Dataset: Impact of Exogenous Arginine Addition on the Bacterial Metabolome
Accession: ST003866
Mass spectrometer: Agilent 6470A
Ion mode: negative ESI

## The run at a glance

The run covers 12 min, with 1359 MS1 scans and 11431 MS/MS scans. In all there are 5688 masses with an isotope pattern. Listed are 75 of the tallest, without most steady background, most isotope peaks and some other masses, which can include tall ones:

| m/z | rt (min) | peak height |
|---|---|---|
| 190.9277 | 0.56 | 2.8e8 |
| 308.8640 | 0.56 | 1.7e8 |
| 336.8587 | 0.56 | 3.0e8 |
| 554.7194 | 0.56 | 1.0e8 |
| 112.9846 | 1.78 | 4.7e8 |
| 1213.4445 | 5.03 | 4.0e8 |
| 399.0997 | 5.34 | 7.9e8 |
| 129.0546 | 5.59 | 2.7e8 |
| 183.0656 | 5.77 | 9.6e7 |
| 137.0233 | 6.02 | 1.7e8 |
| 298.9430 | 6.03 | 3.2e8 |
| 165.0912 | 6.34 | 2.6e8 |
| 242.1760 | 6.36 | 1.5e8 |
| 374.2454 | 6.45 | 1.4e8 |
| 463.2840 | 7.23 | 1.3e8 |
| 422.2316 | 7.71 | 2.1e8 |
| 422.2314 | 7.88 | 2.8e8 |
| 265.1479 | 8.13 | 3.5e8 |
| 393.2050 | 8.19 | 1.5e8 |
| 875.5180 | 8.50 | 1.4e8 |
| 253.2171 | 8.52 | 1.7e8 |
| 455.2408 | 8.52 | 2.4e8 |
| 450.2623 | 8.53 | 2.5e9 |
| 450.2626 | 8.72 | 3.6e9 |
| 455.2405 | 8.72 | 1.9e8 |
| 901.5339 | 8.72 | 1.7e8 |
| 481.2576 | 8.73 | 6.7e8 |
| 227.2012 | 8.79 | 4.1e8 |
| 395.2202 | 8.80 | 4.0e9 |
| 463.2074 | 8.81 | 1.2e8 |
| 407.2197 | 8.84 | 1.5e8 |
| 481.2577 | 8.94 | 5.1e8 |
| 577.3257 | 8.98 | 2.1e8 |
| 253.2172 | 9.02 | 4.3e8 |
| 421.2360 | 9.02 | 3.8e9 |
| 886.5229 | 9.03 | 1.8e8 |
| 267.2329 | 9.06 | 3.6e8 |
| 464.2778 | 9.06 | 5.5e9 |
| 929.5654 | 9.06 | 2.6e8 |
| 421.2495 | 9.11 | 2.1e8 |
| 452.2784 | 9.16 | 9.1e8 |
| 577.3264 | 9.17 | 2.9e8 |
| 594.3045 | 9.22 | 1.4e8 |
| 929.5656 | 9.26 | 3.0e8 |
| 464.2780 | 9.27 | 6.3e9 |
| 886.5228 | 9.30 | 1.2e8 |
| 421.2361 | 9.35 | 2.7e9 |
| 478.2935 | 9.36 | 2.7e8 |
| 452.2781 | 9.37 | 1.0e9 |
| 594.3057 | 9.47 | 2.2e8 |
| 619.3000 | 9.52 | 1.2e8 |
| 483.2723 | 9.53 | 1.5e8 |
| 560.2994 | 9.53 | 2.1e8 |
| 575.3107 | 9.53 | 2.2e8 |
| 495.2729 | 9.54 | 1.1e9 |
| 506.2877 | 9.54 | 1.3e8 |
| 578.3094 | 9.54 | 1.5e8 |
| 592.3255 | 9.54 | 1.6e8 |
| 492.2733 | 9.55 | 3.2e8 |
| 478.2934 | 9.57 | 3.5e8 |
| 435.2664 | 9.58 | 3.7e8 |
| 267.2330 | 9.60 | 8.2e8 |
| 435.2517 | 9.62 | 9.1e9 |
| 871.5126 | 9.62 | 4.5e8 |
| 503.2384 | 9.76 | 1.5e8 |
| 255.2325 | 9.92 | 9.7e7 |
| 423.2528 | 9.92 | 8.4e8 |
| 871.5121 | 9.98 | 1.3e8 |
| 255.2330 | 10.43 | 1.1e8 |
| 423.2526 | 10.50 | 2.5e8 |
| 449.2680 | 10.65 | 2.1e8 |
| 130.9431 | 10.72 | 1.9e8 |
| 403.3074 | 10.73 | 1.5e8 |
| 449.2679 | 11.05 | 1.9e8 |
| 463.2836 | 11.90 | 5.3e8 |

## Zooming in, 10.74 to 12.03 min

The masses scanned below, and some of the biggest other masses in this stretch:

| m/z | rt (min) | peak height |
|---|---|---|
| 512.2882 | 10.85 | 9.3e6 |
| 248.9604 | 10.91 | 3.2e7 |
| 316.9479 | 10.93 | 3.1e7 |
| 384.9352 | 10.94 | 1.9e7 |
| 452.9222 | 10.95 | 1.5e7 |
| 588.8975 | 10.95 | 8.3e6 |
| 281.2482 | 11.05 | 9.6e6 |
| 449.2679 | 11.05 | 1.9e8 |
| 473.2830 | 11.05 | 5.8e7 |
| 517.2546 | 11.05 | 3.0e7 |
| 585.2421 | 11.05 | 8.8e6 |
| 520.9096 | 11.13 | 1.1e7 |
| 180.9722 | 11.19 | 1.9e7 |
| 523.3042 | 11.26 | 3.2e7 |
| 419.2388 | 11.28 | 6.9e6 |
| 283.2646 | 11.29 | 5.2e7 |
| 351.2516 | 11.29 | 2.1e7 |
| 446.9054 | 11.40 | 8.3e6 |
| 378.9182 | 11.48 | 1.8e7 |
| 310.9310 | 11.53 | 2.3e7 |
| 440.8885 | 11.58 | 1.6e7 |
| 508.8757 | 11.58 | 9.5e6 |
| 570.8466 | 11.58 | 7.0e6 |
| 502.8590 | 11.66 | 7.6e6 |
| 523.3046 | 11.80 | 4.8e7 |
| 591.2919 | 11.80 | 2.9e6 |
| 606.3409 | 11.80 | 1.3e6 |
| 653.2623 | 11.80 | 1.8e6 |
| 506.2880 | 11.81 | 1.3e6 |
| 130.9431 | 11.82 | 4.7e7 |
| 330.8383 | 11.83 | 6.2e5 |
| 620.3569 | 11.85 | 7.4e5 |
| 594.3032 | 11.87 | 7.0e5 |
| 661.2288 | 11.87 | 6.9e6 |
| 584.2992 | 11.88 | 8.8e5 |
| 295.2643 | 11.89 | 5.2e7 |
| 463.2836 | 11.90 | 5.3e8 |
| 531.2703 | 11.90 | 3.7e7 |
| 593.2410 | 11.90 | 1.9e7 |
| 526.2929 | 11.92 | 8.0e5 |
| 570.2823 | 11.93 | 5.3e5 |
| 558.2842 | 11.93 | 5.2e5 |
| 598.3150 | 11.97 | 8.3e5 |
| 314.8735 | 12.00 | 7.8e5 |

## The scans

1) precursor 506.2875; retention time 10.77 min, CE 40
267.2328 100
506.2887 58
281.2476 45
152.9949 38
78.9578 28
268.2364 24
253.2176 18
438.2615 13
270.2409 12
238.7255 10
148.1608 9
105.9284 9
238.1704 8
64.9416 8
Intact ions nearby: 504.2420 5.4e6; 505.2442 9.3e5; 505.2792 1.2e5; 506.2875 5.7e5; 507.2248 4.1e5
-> C24H45NO8P-; most likely C24H46NO8P as [M-H]-. No structure assigned. Estimated probability 0.82. Class: Glycerophospholipids.
Annotated peaks:
  m/z 78.9578 O3P-
  m/z 152.9949 C3H6O5P-
  m/z 267.2328 C17H31O2-
  m/z 270.2409 C16H32NO2-
  m/z 281.2476 C18H33O2-
  m/z 438.2615 C20H41NO7P- (loss of C4H4O)
  m/z 506.2887 precursor
Structure candidates for C24H46NO8P [M-H]-, most likely first:
  CCCCCCCC=CCCCCCCCC(=O)OCC(O)COP(=O)(O)OCCNC(C)=O (0.13)
  CCCCCCCC=CCCCCCCCC(=O)NCCOP(=O)(O)OCC(O)COC(C)=O (0.05)
  none of these (0.82)

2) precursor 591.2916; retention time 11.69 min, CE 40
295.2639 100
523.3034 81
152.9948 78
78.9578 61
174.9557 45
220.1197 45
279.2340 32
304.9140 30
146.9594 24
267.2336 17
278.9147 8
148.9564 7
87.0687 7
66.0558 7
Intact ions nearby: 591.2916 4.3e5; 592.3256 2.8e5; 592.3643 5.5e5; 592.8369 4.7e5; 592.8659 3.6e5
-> A weak lead: LPG 19:1, C25H49O9P, [M-H+HCOONa]-. Another ion of the same compound would help confirm this. Estimated probability 0.63.
Annotated peaks:
  m/z 78.9578 O3P-
  m/z 295.2639 C19H35O2-

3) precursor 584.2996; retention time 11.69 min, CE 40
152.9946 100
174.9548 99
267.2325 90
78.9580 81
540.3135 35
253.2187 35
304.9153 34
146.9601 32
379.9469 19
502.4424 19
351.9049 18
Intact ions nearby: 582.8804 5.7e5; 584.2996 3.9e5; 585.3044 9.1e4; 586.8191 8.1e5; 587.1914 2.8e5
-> Tentative composition C29H47NO9P-.

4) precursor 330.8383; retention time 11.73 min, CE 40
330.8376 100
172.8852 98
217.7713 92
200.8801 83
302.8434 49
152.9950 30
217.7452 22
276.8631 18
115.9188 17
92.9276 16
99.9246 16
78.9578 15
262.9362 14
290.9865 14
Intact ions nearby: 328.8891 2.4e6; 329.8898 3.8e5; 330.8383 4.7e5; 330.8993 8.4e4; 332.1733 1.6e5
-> Reads as inorganic or metal-containing ion. Estimated probability 0.80.

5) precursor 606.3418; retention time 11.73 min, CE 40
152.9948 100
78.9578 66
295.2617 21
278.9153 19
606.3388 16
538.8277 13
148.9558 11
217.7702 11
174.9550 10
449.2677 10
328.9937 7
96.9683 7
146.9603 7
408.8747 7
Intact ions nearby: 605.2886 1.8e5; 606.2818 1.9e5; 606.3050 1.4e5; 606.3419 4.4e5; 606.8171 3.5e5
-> C29H53NO10P-; most likely C29H54NO10P as [M-H]-. No structure assigned. Estimated probability 0.74. Class: Glycerophospholipids. The spectrum may be mixed.
Annotated peaks:
  m/z 78.9578 O3P-
  m/z 96.9683 H2O4P-
  m/z 152.9948 C3H6O5P-
  m/z 295.2617 C19H35O2-
  m/z 606.3388 precursor
Structure candidates for C29H54NO10P [M-H]-, most likely first:
  CCCCCCCCCC=CCCCCCCCC(=O)OCC(O)COP(=O)(O)OCC(NC(=O)CCC)C(=O)O (0.13)
  CCCCCCCC=CCCCCCCCC(=O)OCC(O)COP(=O)(O)OCC(NC(=O)CCCCC)C(=O)O (0.05)
  CCCCCCCCC=CCCCCCCCCCC(=O)OCC(O)COP(=O)(O)OCC(NC(=O)CC)C(=O)O (0.05)
  CCCCCCCCCC=CCCCCCCCCCC(=O)OCC(O)COP(=O)(O)OCC(NC(C)=O)C(=O)O (0.05)
  none of these (0.72)

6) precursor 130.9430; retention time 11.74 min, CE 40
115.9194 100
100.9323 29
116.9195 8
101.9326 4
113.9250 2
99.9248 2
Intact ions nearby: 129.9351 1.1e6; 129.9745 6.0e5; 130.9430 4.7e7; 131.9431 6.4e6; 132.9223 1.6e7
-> Reads as inorganic or metal-containing ion. Estimated probability 0.80.

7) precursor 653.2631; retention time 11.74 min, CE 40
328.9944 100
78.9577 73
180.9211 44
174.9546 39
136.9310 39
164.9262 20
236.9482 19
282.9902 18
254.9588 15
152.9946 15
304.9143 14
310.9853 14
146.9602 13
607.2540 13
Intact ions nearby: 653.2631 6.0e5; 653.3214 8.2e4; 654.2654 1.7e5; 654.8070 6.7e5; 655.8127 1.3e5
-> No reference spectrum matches. Formula: undetermined. Precursor loses CH2O2 to 607.2540.

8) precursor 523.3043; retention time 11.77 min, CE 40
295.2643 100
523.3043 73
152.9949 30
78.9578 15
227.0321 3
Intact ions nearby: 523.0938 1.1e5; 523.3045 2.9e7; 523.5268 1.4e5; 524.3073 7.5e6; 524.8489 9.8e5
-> Comes out with scan 2, and the two masses fit one molecule, C25H49O9P, as [M-H+HCOONa]- there and [M-H]- here. Fragments are those of a lysophosphatidylglycerol. Mass fits LPG 19:1, C25H49O9P, as [M-H]-.
Annotated peaks:
  m/z 78.9578 O3P-
  m/z 152.9949 C3H6O5P-
  m/z 523.3043 precursor

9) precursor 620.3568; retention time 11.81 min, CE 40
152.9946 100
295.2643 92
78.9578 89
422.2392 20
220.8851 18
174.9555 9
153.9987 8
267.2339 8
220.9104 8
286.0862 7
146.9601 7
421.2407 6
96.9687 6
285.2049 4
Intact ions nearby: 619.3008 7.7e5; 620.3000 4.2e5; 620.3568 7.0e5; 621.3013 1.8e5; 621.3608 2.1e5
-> C30H55NO10P-; most likely C30H56NO10P as [M-H]-. No structure assigned. Estimated probability 0.91. Class: Glycerophospholipids.
Annotated peaks:
  m/z 78.9578 O3P-
  m/z 96.9687 H2O4P-
  m/z 152.9946 C3H6O5P-
  m/z 285.2049 C16H29O4-
  m/z 286.0862 C19H12NO2-

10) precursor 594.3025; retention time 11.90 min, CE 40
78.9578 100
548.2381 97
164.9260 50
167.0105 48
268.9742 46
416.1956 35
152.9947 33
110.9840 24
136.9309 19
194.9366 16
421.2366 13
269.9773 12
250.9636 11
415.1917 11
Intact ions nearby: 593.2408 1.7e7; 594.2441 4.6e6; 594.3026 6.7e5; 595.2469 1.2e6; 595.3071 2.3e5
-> C27H49NO11P-; most likely C27H50NO11P as [M-H]-. No structure assigned. Estimated probability 0.84. The spectrum may be mixed.
Annotated peaks:
  m/z 78.9578 O3P-
  m/z 110.9840 CH4O4P-
  m/z 152.9947 C3H6O5P-
  m/z 167.0105 C4H8O5P-
  m/z 416.1956 C20H33O7P-•
  m/z 548.2381 C25H41O11P-•

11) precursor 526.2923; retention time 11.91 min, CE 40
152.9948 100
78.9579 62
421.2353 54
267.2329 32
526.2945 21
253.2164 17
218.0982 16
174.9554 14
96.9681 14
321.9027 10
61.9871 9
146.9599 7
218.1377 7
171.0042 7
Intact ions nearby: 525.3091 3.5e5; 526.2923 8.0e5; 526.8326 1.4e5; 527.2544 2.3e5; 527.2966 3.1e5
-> A weak lead: LPE 22:5, C27H46NO7P, [M-H]-. Estimated probability 0.57.
Annotated peaks:
  m/z 78.9579 O3P-
  m/z 96.9681 H2O4P-
  m/z 152.9948 C3H6O5P-
  m/z 171.0042 C3H8O6P-
  m/z 218.1377 C10H20NO4-
  m/z 253.2164 C16H29O2-
  m/z 267.2329 C17H31O2-
  m/z 526.2945 precursor

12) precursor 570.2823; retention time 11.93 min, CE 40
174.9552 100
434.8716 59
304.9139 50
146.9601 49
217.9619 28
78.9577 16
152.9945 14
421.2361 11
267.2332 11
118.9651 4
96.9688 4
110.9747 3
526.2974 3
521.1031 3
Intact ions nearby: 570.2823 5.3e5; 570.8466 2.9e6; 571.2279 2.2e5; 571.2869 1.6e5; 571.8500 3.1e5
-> Tentative composition C28H45NO9P-. This spectrum alone may not be enough to confirm it. Some main peaks are unassigned, so the spectrum may be mixed. The spectrum may be mixed.

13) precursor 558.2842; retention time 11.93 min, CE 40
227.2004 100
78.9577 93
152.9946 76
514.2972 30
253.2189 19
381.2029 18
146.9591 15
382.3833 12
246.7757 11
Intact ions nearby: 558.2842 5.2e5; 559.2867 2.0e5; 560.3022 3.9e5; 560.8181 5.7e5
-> Tentative composition C27H45NO9P-. Estimated probability 0.54.
Annotated peaks:
  m/z 78.9577 O3P-
  m/z 152.9946 C3H6O5P-
  m/z 227.2004 C14H27O2-
Structure candidates for C27H46NO9P [M-H]-, most likely first:
  CCCCCC=CCC=CCC=CCCCCC(=O)NCCOP(=O)(O)OCC(COC(C)=O)OC(C)=O (0.39)
  CCC=CCC=CCC=CCCCCCCCC(=O)NCCOP(=O)(O)OCC(COC(C)=O)OC(C)=O (0.05)
  none of these (0.56)

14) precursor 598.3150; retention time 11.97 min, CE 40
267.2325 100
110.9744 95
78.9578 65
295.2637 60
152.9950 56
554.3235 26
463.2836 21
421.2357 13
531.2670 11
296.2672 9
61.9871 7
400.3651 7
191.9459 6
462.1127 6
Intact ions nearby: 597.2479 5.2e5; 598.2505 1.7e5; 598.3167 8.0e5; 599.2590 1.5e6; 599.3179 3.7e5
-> A weak lead: LPS 24:5, C30H50NO9P, [M-H]-. Estimated probability 0.63.
Annotated peaks:
  m/z 78.9578 O3P-
  m/z 152.9950 C3H6O5P-
  m/z 267.2325 C17H31O2-
  m/z 295.2637 C19H35O2-
  m/z 463.2836 C26H42NO4P-•
  m/z 531.2670 C26H44O9P- (loss of C4H5N)
  m/z 554.3235 C29H49NO7P- (loss of CO2)

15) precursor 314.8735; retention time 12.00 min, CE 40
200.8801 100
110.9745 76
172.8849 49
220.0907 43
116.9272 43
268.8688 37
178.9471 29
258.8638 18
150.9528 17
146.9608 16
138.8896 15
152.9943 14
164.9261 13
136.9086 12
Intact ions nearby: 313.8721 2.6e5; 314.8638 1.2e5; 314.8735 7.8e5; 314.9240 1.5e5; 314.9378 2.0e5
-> Reads as inorganic or metal-containing ion. Estimated probability 0.80.

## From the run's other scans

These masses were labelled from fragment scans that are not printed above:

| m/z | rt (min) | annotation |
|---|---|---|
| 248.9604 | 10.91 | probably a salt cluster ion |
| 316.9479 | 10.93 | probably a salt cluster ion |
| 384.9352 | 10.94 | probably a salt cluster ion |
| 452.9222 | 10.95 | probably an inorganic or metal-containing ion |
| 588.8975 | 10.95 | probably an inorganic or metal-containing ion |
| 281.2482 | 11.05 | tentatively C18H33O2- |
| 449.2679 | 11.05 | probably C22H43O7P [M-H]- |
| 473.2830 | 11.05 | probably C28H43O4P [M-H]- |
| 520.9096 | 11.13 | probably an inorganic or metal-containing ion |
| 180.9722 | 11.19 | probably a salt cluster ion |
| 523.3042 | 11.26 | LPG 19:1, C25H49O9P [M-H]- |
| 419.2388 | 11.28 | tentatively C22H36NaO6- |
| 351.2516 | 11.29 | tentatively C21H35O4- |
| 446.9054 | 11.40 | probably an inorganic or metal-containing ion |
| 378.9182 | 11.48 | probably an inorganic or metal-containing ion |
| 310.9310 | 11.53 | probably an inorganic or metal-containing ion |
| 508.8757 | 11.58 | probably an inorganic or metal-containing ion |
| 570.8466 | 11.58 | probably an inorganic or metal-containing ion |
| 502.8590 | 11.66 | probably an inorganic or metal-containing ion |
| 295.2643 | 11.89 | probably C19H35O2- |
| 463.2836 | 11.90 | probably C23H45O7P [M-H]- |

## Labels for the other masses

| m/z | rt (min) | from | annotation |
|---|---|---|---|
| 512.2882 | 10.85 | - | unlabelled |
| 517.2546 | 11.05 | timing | probably [M-H+HCOONa]- of the molecule that gives 449.2679 (C22H43O7P) |
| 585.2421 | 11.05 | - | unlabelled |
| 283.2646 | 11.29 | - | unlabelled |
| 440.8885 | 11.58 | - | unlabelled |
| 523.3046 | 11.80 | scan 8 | LPG 19:1, C25H49O9P [M-H]- |
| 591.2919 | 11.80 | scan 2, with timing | probably [M-H+HCOONa]- of the molecule that gives 523.3046 (LPG 19:1) |
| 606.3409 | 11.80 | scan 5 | probably C29H54NO10P [M-H]- (the spectrum may be mixed) |
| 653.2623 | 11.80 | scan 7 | unlabelled |
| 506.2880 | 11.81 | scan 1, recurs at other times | probably C24H46NO8P [M-H]- (perhaps background, or a peak's tail) |
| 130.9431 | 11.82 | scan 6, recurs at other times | probably an inorganic or metal-containing ion (perhaps background, or a peak's tail) |
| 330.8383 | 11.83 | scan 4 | probably an inorganic or metal-containing ion |
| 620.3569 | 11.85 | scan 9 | probably C30H56NO10P [M-H]- |
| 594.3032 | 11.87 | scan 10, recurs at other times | probably C27H50NO11P [M-H]- (the spectrum may be mixed) (perhaps background, or a peak's tail) |
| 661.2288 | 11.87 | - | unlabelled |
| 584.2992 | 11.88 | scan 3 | tentatively C29H47NO9P- |
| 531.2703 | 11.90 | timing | probably [M-H+HCOONa]- of the molecule that gives 463.2836 (C23H45O7P) |
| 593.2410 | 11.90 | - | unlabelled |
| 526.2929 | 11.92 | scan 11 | tentatively LPE 22:5, C27H46NO7P [M-H]- |
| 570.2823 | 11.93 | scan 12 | tentatively C28H45NO9P- (the spectrum may be mixed) |
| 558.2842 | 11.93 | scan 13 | tentatively C27H45NO9P- |
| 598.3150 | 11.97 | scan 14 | tentatively LPS 24:5, C30H50NO9P [M-H]- |
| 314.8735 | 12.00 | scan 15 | probably an inorganic or metal-containing ion |

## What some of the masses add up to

- At 11.05 min, 2 masses probably come from one molecule, C22H43O7P: 449.2679 [M-H]- and 517.2546 [M-H+HCOONa]-.
- At 11.80 min, 2 masses probably come from one molecule, LPG 19:1 (C25H49O9P): 523.3046 [M-H]- and 591.2919 [M-H+HCOONa]-.
- At 11.90 min, 2 masses probably come from one molecule, C23H45O7P: 463.2836 [M-H]- and 531.2703 [M-H+HCOONa]-.